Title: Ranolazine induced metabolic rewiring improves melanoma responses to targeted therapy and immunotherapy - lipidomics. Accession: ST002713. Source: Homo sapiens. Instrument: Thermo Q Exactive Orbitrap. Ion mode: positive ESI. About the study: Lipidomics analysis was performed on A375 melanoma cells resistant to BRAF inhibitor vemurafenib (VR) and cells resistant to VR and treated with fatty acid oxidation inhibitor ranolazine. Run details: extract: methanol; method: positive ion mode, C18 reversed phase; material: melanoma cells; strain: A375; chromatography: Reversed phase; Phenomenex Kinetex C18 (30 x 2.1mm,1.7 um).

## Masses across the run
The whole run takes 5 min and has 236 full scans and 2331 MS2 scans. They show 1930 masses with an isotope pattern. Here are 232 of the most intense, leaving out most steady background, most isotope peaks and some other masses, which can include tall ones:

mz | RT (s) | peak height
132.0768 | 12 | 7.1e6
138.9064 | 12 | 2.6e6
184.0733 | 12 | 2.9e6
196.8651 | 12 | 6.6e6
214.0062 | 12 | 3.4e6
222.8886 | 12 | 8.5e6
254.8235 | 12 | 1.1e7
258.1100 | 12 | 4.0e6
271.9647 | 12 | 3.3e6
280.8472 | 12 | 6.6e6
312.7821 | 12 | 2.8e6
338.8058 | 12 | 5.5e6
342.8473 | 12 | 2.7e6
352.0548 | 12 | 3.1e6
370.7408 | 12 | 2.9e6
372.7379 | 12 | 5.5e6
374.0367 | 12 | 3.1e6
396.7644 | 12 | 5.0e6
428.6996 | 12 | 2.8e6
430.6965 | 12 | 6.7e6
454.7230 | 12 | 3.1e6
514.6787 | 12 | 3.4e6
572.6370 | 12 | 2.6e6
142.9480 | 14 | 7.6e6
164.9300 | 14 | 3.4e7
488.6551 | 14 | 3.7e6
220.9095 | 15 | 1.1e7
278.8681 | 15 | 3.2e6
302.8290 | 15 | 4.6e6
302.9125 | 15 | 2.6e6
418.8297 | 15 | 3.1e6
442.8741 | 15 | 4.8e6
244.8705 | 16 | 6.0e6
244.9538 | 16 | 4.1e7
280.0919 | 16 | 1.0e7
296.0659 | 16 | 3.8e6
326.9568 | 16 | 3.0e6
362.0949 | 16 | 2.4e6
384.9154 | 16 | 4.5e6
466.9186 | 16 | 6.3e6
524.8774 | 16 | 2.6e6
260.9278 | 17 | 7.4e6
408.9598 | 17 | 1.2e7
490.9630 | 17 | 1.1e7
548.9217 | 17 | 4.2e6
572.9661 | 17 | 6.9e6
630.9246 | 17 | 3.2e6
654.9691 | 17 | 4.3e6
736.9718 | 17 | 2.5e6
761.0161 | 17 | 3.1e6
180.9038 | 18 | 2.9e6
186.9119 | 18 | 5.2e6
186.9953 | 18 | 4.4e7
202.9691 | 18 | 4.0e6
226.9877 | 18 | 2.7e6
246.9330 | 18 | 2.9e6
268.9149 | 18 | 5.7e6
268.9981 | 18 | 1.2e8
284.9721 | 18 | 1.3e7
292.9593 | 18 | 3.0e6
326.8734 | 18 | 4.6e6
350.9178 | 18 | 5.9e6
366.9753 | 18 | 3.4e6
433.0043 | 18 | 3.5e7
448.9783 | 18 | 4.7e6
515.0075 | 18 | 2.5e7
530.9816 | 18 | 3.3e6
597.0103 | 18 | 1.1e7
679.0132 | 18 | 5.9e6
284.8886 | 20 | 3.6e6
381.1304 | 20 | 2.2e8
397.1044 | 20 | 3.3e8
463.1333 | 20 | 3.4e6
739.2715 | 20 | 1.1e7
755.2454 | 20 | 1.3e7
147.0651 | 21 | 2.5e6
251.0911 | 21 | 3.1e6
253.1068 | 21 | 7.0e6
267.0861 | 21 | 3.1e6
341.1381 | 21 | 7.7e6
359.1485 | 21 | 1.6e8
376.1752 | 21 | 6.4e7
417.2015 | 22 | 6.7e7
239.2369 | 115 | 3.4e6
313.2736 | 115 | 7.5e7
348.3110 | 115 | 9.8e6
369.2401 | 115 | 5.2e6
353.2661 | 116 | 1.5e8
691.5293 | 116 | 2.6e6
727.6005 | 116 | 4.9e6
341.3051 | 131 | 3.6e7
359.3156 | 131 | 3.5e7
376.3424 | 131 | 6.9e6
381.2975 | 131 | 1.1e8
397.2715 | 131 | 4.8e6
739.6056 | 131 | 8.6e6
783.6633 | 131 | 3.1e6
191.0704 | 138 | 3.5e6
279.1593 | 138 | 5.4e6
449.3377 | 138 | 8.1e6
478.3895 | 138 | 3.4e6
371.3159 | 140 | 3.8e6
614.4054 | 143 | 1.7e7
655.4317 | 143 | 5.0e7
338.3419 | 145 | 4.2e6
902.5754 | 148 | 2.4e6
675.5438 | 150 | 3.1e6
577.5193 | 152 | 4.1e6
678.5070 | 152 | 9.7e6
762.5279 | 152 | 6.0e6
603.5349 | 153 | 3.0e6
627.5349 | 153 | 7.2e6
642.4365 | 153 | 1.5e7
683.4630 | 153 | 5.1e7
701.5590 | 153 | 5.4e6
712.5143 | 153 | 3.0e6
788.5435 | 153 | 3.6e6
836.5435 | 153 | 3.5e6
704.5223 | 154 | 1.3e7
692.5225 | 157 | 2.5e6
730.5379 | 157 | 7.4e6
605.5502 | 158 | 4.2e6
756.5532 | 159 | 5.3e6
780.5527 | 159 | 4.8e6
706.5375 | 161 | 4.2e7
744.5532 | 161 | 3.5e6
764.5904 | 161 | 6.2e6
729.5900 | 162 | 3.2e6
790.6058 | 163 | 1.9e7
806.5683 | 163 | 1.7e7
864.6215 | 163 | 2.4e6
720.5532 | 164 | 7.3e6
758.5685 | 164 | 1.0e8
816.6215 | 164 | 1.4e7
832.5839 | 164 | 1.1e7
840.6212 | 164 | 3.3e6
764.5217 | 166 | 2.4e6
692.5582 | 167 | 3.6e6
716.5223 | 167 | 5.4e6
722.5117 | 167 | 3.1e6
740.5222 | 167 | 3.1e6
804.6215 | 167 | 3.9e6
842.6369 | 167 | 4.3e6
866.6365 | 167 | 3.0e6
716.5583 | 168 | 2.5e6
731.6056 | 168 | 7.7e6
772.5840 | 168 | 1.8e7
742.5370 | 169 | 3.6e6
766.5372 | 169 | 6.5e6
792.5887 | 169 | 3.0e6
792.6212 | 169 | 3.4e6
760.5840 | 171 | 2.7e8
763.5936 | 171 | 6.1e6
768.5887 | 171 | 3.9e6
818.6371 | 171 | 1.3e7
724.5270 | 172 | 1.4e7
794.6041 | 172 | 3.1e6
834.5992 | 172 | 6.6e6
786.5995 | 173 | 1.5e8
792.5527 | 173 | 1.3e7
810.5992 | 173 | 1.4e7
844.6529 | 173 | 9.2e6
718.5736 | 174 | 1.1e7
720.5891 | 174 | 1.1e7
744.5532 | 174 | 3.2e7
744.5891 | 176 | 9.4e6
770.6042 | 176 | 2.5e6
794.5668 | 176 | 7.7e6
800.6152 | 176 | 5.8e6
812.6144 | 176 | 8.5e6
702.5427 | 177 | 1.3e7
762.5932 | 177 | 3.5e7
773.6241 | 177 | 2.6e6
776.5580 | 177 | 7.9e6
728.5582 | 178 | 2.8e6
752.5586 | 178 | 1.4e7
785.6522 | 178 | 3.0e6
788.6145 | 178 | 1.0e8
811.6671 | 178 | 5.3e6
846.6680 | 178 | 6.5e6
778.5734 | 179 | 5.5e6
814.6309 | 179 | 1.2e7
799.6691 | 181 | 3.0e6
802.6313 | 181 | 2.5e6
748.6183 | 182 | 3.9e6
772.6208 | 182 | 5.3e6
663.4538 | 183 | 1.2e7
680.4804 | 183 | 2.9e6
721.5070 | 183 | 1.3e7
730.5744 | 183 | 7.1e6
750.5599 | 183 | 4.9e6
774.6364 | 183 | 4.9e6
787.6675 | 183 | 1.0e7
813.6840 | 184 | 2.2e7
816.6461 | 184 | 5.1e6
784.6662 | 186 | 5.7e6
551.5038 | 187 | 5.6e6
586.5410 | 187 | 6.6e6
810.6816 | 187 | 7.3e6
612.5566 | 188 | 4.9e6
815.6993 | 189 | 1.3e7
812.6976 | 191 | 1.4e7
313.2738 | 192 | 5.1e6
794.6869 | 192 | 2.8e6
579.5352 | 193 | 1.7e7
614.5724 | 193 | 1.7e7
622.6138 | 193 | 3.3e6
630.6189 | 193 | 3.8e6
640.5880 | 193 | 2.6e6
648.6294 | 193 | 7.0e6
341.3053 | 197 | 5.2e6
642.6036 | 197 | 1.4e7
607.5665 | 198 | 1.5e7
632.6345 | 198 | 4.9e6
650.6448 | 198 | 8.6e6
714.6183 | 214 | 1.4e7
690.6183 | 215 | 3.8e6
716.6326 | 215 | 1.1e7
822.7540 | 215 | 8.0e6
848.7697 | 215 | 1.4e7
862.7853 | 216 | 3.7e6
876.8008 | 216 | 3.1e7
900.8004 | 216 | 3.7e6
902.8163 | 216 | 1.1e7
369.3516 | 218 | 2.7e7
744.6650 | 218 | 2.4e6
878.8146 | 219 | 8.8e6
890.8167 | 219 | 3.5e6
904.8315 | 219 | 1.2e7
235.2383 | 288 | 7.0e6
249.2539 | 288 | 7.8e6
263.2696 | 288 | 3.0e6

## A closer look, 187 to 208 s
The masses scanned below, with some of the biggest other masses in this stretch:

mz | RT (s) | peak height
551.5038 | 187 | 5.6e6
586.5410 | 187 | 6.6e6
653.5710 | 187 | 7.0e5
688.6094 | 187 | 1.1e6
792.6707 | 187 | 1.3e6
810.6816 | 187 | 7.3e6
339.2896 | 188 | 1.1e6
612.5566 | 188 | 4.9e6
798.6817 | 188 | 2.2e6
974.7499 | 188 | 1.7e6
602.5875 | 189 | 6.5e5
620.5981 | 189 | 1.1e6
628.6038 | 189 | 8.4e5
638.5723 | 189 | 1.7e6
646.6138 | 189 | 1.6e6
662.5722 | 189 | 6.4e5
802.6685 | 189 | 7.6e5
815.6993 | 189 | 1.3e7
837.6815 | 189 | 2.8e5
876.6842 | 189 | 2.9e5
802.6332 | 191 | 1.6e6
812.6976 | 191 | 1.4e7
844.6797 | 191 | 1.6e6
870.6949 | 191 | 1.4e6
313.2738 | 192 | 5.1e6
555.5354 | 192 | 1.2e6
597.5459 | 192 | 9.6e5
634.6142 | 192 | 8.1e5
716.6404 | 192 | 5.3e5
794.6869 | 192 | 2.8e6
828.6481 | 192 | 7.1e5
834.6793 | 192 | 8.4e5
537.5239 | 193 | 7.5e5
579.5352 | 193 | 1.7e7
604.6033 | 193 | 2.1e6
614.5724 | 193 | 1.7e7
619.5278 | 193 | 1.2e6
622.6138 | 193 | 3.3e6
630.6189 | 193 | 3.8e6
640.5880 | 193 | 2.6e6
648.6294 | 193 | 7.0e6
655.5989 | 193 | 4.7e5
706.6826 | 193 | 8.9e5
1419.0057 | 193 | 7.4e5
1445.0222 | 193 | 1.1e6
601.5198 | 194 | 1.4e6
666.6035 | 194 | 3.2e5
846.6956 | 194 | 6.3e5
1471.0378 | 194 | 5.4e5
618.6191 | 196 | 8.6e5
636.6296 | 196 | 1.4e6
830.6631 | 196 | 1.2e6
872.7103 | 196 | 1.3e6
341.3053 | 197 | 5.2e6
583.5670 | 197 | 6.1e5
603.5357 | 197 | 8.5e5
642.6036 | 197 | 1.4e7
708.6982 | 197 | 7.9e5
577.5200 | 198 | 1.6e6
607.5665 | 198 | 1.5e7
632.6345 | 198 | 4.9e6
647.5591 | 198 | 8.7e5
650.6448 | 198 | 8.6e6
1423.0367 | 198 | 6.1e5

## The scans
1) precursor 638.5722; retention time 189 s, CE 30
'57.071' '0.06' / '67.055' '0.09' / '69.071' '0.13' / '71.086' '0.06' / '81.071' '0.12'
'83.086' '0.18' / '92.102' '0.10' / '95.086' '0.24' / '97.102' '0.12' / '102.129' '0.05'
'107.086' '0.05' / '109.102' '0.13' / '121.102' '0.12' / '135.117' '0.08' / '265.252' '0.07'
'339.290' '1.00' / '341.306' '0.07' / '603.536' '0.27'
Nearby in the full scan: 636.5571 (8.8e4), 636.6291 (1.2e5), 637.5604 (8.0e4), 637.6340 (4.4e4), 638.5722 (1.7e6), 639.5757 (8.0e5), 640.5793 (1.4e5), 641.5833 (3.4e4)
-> Fragments are those of a diacylglycerol. Mass fits DG 18:1_18:1, C39H72O5, as [M+NH4]+.
Assigned peaks:
57.071 C4H9+
67.055 C5H7+
69.071 C5H9+
71.086 C5H11+
81.071 C6H9+
83.086 C6H11+
95.086 C7H11+
97.102 C7H13+
102.129 C6H16N+
107.086 C8H11+
109.102 C8H13+
121.102 C9H13+
135.117 C10H15+
339.290 C21H39O3+
341.306 C21H41O3+
603.536 C39H71O4+

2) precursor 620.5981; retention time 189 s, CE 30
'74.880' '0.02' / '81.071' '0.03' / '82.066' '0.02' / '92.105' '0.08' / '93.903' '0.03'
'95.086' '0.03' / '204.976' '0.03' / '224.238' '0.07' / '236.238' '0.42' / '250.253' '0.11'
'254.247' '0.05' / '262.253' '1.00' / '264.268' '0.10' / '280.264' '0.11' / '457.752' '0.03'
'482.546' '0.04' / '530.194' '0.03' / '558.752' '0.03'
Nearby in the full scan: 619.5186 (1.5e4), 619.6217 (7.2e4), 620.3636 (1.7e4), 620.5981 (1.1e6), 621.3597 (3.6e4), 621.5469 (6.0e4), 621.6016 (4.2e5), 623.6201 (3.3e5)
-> Ion C40H78NO3+, likely [M+H]+ of C40H77NO3; structure open. Estimated probability 0.93.
Assigned peaks:
224.238 C15H30N+
236.238 C16H30N+
250.253 C17H32N+
262.253 C18H32N+

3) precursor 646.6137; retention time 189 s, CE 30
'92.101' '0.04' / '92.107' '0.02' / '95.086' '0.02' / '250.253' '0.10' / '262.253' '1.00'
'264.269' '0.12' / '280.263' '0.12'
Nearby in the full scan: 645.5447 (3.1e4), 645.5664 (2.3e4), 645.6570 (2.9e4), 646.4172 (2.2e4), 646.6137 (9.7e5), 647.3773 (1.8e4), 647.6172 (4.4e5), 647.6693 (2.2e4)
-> The ion is C42H80NO3+. A better scan would help confirm this.

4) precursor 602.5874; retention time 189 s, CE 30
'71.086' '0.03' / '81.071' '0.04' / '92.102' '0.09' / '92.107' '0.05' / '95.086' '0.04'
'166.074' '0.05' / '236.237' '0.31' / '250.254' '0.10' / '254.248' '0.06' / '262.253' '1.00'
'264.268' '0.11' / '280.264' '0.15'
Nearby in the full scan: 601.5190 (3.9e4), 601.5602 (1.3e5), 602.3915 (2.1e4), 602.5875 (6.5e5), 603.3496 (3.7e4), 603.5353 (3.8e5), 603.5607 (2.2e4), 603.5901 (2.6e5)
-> Elutes with scan 2, and together they fit one molecule, C40H77NO3, as [M+H]+ there and [M+H-H2O]+ here. So this ion is probably C40H76NO2+.

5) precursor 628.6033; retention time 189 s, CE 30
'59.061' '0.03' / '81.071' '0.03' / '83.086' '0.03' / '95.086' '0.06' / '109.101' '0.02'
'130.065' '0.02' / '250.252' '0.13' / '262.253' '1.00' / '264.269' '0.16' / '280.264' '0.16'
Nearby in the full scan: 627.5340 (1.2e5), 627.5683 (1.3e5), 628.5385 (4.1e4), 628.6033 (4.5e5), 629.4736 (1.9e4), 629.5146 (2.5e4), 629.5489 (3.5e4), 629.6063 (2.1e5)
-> The ion is C42H78NO2+. Another ion of the same compound would help confirm this.

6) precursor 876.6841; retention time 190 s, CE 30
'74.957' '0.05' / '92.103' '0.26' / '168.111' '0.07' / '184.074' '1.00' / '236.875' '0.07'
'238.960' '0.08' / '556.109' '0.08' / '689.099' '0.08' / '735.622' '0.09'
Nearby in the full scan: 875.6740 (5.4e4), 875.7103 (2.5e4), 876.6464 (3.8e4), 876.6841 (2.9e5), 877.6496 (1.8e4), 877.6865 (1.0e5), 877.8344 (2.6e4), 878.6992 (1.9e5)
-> ether phosphatidylcholine; PC O-44:6; C52H94NO7P; [M+H]+.
Assigned peaks:
184.074 C5H15NO4P+

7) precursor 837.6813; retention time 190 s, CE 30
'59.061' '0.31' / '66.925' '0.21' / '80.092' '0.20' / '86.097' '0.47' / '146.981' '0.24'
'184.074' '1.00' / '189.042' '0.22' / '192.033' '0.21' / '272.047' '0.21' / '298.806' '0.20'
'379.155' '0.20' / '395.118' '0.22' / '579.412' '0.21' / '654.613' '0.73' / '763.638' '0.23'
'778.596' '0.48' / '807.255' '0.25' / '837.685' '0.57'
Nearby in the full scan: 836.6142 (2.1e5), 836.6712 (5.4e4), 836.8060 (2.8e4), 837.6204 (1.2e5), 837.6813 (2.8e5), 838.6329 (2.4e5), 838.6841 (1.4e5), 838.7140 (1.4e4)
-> The ion is C47H95N2NaO6P+. Another ion of the same compound would help confirm this.

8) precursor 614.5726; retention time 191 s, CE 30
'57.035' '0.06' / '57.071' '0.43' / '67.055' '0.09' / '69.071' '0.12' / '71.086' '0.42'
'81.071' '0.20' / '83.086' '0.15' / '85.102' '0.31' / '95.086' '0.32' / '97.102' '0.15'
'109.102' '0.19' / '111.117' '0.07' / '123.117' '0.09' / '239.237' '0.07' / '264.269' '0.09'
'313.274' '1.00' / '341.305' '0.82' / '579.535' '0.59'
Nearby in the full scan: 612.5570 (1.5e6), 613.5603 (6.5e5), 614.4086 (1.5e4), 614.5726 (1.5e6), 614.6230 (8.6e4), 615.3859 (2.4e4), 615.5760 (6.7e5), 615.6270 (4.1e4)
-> diacylglycerol; DG 16:0_18:0; C37H72O5; [M+NH4]+. The spectrum gives chain length, not branching or attachment site.
Assigned peaks:
57.035 C3H5O+
57.071 C4H9+
67.055 C5H7+
69.071 C5H9+
71.086 C5H11+
81.071 C6H9+
83.086 C6H11+
85.102 C6H13+
95.086 C7H11+
97.102 C7H13+
109.102 C8H13+
111.117 C8H15+
123.117 C9H15+
239.237 C16H31O+
264.269 C18H34N+
341.305 C21H41O3+

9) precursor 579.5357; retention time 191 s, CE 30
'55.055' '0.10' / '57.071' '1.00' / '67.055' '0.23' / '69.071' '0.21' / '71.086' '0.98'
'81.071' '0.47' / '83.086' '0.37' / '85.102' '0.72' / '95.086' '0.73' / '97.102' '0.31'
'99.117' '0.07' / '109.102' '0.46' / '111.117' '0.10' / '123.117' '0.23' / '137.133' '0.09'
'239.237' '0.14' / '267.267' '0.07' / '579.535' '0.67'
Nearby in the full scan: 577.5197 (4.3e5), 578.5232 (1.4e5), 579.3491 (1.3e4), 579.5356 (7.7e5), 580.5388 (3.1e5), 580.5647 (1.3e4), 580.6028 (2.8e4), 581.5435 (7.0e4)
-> Elutes with scan 8, and together they fit one molecule, C37H72O5, as [M+NH4]+ there and [M+H-H2O]+ here. That would make the ion C37H71O4+.
Assigned peaks:
55.055 C4H7+
57.071 C4H9+
67.055 C5H7+
69.071 C5H9+
71.086 C5H11+
81.071 C6H9+
83.086 C6H11+
85.102 C6H13+
95.086 C7H11+
97.102 C7H13+
99.117 C7H15+
109.102 C8H13+
111.117 C8H15+
123.117 C9H15+
137.133 C10H17+
579.535 C37H71O4+ precursor

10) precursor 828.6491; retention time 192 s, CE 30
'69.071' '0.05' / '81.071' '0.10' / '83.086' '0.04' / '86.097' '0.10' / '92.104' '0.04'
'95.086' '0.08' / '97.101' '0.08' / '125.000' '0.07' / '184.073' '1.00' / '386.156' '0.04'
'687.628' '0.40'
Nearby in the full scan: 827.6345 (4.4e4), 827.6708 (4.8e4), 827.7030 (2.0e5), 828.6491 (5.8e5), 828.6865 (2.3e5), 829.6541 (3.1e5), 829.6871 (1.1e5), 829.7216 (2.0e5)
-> The ion is C47H91NO8P+. Estimated probability 0.99. Class: Glycerophospholipids.
Assigned peaks:
69.071 C5H9+
81.071 C6H9+
86.097 C5H12N+
95.086 C7H11+
97.101 C7H13+
125.000 C2H6O4P+
184.073 C5H15NO4P+

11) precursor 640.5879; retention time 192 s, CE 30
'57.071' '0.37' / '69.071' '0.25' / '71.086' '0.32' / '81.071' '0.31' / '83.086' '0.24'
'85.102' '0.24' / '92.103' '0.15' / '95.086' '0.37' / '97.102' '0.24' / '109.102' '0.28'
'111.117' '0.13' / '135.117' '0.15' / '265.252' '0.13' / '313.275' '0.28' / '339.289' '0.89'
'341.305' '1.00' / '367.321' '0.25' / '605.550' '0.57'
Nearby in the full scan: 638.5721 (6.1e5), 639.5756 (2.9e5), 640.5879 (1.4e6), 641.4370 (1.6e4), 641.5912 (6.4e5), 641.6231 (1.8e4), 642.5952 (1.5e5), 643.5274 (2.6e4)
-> diacylglycerol; DG 18:0_18:1; C39H74O5; [M+NH4]+.
Assigned peaks:
57.071 C4H9+
69.071 C5H9+
71.086 C5H11+
81.071 C6H9+
83.086 C6H11+
85.102 C6H13+
95.086 C7H11+
97.102 C7H13+
109.102 C8H13+
111.117 C8H15+
135.117 C10H15+
313.275 C19H37O3+
341.305 C21H41O3+
367.321 C23H43O3+

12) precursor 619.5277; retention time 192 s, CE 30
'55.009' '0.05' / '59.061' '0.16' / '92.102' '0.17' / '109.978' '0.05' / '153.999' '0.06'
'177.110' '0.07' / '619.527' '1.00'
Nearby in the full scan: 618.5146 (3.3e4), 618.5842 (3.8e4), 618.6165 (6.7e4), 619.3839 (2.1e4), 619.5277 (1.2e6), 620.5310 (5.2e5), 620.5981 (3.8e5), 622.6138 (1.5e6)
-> Comes out with scan 8, and the two masses fit one molecule, C37H72O5, as [M+NH4]+ there and [M+Na]+ here. The ion is then C37H72NaO5+.

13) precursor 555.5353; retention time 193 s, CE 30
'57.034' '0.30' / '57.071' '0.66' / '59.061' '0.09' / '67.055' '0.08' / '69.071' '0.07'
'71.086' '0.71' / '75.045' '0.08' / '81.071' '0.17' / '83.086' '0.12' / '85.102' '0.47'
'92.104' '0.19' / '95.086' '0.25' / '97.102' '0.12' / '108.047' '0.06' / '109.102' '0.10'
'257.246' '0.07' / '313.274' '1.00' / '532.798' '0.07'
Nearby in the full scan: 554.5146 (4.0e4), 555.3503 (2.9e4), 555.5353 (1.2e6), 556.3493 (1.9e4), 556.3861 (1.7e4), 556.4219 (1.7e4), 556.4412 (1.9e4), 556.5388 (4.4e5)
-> The ion is C35H71O4+. Estimated probability 1.00. Class: Glycerolipids.
Assigned peaks:
57.034 C3H5O+
57.071 C4H9+
67.055 C5H7+
69.071 C5H9+
71.086 C5H11+
75.045 C3H7O2+
81.071 C6H9+
83.086 C6H11+
85.102 C6H13+
95.086 C7H11+
97.102 C7H13+
109.102 C8H13+

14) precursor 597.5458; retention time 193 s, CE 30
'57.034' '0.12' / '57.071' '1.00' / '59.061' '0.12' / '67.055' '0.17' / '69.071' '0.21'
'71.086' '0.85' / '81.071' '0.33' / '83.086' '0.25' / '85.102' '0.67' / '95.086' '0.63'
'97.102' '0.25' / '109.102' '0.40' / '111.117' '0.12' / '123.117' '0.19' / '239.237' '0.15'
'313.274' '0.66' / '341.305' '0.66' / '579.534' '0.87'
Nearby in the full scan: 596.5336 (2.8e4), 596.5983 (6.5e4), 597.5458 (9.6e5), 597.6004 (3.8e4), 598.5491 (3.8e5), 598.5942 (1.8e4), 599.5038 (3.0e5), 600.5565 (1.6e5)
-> Elutes with scan 8, and the two masses fit one molecule, C37H72O5, as [M+NH4]+ there and [M+H]+ here. That would make the ion C37H73O5+.
Assigned peaks:
57.034 C3H5O+
57.071 C4H9+
67.055 C5H7+
69.071 C5H9+
71.086 C5H11+
81.071 C6H9+
83.086 C6H11+
85.102 C6H13+
95.086 C7H11+
97.102 C7H13+
109.102 C8H13+
111.117 C8H15+
123.117 C9H15+
239.237 C16H31O+

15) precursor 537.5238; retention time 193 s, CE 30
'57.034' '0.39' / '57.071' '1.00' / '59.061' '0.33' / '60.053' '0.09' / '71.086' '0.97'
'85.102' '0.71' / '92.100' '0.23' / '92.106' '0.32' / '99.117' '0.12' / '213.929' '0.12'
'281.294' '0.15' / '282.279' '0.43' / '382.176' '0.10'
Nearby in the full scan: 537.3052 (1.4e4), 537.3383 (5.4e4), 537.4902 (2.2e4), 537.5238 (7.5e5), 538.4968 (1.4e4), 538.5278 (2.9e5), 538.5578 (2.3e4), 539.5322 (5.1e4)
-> The ion is C35H69O3+. Another ion of the same compound would help confirm this. Estimated probability 0.98.
Assigned peaks:
57.034 C3H5O+
57.071 C4H9+
71.086 C5H11+
85.102 C6H13+
99.117 C7H15+

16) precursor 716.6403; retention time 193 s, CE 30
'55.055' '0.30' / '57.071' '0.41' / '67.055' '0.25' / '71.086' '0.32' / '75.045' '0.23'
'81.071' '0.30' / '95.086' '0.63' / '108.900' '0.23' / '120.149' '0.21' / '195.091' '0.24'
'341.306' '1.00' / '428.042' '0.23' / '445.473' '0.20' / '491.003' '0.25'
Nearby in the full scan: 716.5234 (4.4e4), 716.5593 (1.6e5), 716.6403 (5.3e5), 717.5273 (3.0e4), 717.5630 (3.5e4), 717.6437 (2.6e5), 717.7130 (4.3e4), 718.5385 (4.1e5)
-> Tentative composition C42H86NO7+. Estimated probability 0.51.
Assigned peaks:
55.055 C4H7+
57.071 C4H9+
67.055 C5H7+
71.086 C5H11+
75.045 C3H7O2+
81.071 C6H9+
95.086 C7H11+
195.091 C10H13NO3+•
341.306 C21H41O3+

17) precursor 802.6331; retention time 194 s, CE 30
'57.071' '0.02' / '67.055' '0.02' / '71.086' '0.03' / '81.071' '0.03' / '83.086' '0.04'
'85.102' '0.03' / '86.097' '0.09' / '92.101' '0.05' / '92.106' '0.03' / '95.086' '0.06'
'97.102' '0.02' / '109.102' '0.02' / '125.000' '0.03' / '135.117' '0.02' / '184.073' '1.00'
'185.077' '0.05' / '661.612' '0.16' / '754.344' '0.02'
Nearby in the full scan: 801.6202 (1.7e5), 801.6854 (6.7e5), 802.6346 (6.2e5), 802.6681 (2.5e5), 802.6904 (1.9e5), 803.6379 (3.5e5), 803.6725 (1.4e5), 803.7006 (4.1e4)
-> The ion is C45H89NO8P+. Estimated probability 1.00.
Assigned peaks:
86.097 C5H12N+
95.086 C7H11+
184.073 C5H15NO4P+

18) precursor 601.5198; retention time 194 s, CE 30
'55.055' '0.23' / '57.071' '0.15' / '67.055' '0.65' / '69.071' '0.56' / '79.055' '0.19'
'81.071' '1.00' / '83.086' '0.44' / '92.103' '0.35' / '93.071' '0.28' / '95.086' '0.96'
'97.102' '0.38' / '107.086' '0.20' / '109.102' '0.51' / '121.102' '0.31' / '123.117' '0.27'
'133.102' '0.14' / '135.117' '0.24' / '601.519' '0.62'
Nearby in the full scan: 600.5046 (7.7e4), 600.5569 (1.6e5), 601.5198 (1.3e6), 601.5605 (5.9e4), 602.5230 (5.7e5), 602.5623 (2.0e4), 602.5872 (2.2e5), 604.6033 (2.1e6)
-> The ion is C37H70NaO4+. Another ion of the same compound would help confirm this. Estimated probability 0.96.
Assigned peaks:
55.055 C4H7+
57.071 C4H9+
67.055 C5H7+
69.071 C5H9+
79.055 C6H7+
81.071 C6H9+
83.086 C6H11+
93.071 C7H9+
95.086 C7H11+
97.102 C7H13+
107.086 C8H11+
109.102 C8H13+
121.102 C9H13+
123.117 C9H15+
133.102 C10H13+
135.117 C10H15+
601.519 C37H70NaO4+ precursor

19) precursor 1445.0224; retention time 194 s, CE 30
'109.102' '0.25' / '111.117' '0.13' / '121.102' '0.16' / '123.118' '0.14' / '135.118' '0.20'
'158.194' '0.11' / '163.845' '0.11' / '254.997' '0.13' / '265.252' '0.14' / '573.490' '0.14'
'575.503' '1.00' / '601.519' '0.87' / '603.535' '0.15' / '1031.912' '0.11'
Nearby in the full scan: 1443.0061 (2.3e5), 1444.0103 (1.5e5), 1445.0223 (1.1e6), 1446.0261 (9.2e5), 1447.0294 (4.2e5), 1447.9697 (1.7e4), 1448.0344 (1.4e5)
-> The ion is C79H148NO17P2+. Some main peaks are unassigned, so the spectrum may be mixed.

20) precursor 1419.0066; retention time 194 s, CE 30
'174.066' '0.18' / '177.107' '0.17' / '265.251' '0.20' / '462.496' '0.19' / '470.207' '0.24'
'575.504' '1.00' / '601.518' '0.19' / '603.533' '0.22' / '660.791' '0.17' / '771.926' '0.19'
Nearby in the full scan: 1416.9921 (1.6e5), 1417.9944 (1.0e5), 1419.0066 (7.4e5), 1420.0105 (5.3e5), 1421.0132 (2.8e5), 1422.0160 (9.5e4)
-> Tentative composition C77H146NO17P2+. Some main peaks are unassigned, so the spectrum may be mixed.

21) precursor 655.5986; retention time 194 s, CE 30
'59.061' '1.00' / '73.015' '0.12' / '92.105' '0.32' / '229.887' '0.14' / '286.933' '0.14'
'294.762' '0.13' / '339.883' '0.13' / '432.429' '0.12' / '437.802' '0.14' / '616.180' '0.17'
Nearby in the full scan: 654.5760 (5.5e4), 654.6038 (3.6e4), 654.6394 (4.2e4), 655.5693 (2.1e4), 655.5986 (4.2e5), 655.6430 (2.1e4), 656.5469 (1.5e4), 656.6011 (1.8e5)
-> The ion is C39H79N2O5+. Another ion of the same compound would help confirm this.

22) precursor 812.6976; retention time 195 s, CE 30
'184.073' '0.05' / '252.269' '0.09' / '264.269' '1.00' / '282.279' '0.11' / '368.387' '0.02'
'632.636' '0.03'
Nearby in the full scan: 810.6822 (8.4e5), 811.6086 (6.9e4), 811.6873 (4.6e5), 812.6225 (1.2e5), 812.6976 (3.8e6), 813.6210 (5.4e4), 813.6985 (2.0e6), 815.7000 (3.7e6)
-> The fragments point to hexosylceramide: HexCer 18:1;O2/24:0, C48H93NO8, [M+H]+.
Assigned peaks:
252.269 C17H34N+

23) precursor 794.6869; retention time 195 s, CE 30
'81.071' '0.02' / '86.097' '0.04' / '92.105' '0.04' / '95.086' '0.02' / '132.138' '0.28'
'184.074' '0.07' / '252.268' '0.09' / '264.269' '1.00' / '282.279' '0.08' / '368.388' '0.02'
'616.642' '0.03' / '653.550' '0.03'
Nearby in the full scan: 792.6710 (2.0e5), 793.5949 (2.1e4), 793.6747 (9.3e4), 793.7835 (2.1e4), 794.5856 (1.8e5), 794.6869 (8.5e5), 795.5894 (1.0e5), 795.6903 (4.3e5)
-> Tentative composition C48H92NO7+. Another ion of the same compound would help confirm this.

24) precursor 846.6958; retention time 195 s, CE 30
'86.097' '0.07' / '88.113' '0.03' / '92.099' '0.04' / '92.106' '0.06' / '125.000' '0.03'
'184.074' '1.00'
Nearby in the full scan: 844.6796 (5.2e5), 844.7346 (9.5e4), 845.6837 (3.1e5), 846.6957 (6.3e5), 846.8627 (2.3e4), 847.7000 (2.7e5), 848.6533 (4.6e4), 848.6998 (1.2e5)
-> [M+H]+ of PC 40:0, C48H96NO8P (rule-based lipid annotation).
Assigned peaks:
86.097 C5H12N+
184.074 C5H15NO4P+

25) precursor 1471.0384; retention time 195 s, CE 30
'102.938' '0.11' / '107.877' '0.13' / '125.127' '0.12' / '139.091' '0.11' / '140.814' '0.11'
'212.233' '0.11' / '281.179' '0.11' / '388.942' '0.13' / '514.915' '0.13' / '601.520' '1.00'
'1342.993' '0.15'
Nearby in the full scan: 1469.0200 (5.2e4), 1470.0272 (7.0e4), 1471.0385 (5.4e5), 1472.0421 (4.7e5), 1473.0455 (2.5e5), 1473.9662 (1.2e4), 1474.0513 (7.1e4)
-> Tentative composition C81H150NO17P2+. Some main peaks are unassigned, so the spectrum may be mixed.

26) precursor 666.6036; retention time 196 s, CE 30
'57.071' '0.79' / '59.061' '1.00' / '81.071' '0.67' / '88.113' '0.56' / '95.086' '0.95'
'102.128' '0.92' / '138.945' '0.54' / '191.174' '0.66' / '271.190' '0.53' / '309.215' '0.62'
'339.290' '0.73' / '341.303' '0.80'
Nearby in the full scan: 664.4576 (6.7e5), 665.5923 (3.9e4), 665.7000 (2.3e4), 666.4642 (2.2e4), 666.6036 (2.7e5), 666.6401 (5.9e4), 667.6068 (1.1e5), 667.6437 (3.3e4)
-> Tentative composition C41H80NO5+. Estimated probability 0.81. Class: Glycerolipids.
Assigned peaks:
57.071 C4H9+
81.071 C6H9+
95.086 C7H11+
339.290 C21H39O3+

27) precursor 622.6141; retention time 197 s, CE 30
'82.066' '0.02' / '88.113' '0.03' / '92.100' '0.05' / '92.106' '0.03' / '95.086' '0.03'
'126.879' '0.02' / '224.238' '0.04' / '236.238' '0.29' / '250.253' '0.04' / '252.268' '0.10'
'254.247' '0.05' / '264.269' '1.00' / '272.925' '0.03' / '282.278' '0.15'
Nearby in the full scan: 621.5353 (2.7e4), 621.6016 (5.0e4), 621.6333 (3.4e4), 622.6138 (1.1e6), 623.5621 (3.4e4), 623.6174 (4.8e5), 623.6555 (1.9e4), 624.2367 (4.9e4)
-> Ion C40H80NO3+, likely [M+H]+ of C40H79NO3; structure open. Estimated probability 0.98. Class: Sphingolipids.
Assigned peaks:
236.238 C16H30N+
264.269 C18H34N+

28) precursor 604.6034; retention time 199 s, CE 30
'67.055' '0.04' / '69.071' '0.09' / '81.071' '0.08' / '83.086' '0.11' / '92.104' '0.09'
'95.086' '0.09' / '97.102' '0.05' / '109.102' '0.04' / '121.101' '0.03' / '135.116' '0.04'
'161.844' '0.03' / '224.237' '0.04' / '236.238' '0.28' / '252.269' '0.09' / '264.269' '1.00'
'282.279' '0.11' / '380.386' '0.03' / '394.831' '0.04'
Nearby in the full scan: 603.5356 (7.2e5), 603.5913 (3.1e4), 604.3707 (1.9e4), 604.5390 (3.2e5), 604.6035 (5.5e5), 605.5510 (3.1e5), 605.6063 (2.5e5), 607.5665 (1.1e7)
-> The fragments point to ceramide: Cer 18:1;O2/22:0, C40H79NO3, [M+H-H2O]+.
Assigned peaks:
69.071 C5H9+
81.071 C6H9+
83.086 C6H11+
95.086 C7H11+
97.102 C7H13+
236.238 C16H30N+
252.269 C17H34N+
264.269 C18H34N+
282.279 C18H36NO+

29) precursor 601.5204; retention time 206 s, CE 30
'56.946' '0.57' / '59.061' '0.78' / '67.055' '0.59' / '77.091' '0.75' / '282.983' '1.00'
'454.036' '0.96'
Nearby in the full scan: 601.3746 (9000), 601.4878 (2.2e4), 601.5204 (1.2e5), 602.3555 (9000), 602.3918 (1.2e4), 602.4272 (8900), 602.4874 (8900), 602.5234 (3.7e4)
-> The ion is C39H69O4+. A better scan would help confirm this. Some main peaks are unassigned, so the spectrum may be mixed.

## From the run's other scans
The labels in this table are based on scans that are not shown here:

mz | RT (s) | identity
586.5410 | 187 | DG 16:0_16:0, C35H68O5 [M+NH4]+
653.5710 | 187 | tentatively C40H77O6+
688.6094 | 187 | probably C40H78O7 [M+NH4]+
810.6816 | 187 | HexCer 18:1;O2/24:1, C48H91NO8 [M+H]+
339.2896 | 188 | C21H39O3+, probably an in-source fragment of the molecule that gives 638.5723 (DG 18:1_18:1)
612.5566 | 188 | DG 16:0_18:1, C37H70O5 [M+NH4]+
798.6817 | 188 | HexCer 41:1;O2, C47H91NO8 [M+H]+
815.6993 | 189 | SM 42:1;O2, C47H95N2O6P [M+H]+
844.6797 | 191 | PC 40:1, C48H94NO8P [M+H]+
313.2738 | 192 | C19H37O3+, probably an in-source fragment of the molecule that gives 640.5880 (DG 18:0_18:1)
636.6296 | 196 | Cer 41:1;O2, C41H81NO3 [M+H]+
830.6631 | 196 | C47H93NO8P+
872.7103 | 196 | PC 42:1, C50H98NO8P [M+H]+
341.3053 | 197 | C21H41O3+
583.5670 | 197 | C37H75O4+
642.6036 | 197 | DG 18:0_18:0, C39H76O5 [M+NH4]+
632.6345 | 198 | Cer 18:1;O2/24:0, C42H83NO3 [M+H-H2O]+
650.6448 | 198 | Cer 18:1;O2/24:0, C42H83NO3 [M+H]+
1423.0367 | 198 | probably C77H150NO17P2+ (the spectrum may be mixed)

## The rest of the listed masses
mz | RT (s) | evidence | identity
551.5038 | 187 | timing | probably [M+H-H2O]+ of the molecule that gives 586.5410 (DG 16:0_16:0)
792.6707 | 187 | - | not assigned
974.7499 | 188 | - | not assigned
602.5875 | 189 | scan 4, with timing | probably [M+H-H2O]+ of the molecule that gives 620.5981 (C40H77NO3)
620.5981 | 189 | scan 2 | probably C40H77NO3 [M+H]+
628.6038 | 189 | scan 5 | probably C42H78NO2+
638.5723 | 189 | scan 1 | DG 18:1_18:1, C39H72O5 [M+NH4]+
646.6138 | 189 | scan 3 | probably C42H80NO3+
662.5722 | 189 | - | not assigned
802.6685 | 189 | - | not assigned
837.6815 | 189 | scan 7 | probably C47H95N2NaO6P+
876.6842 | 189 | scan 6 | PC O-44:6, C52H94NO7P [M+H]+
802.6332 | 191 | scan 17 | C45H89NO8P+
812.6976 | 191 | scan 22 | HexCer 18:1;O2/24:0, C48H93NO8 [M+H]+
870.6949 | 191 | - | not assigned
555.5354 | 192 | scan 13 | C35H71O4+
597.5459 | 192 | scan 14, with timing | probably [M+H]+ of the molecule that gives 614.5724 (DG 16:0_18:0)
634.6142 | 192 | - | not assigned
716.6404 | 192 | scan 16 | tentatively C42H86NO7+
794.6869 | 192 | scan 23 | tentatively C48H92NO7+
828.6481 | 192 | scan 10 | C47H91NO8P+
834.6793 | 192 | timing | probably [M+Na]+ of the molecule that gives 812.6976 (HexCer 18:1;O2/24:0)
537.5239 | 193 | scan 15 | probably C35H69O3+
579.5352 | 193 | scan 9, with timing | probably [M+H-H2O]+ of the molecule that gives 614.5724 (DG 16:0_18:0)
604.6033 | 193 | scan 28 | Cer 18:1;O2/22:0, C40H79NO3 [M+H-H2O]+
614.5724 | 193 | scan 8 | DG 16:0_18:0, C37H72O5 [M+NH4]+
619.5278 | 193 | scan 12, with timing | probably [M+Na]+ of the molecule that gives 614.5724 (DG 16:0_18:0)
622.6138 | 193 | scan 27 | probably C40H79NO3 [M+H]+
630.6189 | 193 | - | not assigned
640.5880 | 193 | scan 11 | DG 18:0_18:1, C39H74O5 [M+NH4]+
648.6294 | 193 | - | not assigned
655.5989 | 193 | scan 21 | probably C39H79N2O5+
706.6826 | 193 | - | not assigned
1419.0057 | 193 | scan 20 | tentatively C77H146NO17P2+ (the spectrum may be mixed)
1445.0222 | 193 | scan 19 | probably C79H148NO17P2+ (the spectrum may be mixed)
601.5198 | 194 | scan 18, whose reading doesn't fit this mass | not assigned
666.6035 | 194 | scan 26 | tentatively C41H80NO5+
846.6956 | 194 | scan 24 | PC 40:0, C48H96NO8P [M+H]+
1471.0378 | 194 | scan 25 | tentatively C81H150NO17P2+ (the spectrum may be mixed)
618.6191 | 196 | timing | probably [M+H-H2O]+ of the molecule that gives 636.6296 (Cer 41:1;O2)
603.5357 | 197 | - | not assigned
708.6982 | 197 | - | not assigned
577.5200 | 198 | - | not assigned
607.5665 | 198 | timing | probably [M+H-H2O]+ of the molecule that gives 642.6036 (DG 18:0_18:0)
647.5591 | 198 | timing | probably [M+Na]+ of the molecule that gives 642.6036 (DG 18:0_18:0)

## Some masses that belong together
- At 187 s, 2 masses probably come from one molecule, DG 16:0_16:0 (C35H68O5): 586.5410 [M+NH4]+ and 551.5038 [M+H-H2O]+.
- At 189 s, 2 masses probably come from one molecule, DG 18:1_18:1 (C39H72O5): 638.5723 [M+NH4]+ and 339.2896 fragment.
- At 189 s, 2 masses probably come from one molecule, C40H77NO3: 620.5981 [M+H]+ and 602.5875 [M+H-H2O]+.
- At 191 s, 2 masses probably come from one molecule, HexCer 18:1;O2/24:0 (C48H93NO8): 812.6976 [M+H]+ and 834.6793 [M+Na]+.
- At 193 s, 4 masses probably come from one molecule, DG 16:0_18:0 (C37H72O5): 614.5724 [M+NH4]+, 597.5459 [M+H]+, 619.5278 [M+Na]+ and 579.5352 [M+H-H2O]+.
- At 193 s, 2 masses probably come from one molecule, DG 18:0_18:1 (C39H74O5): 640.5880 [M+NH4]+ and 313.2738 fragment.
- At 196 s, 2 masses probably come from one molecule, Cer 41:1;O2 (C41H81NO3): 636.6296 [M+H]+ and 618.6191 [M+H-H2O]+.
- At 197 s, 3 masses probably come from one molecule, DG 18:0_18:0 (C39H76O5): 642.6036 [M+NH4]+, 647.5591 [M+Na]+ and 607.5665 [M+H-H2O]+.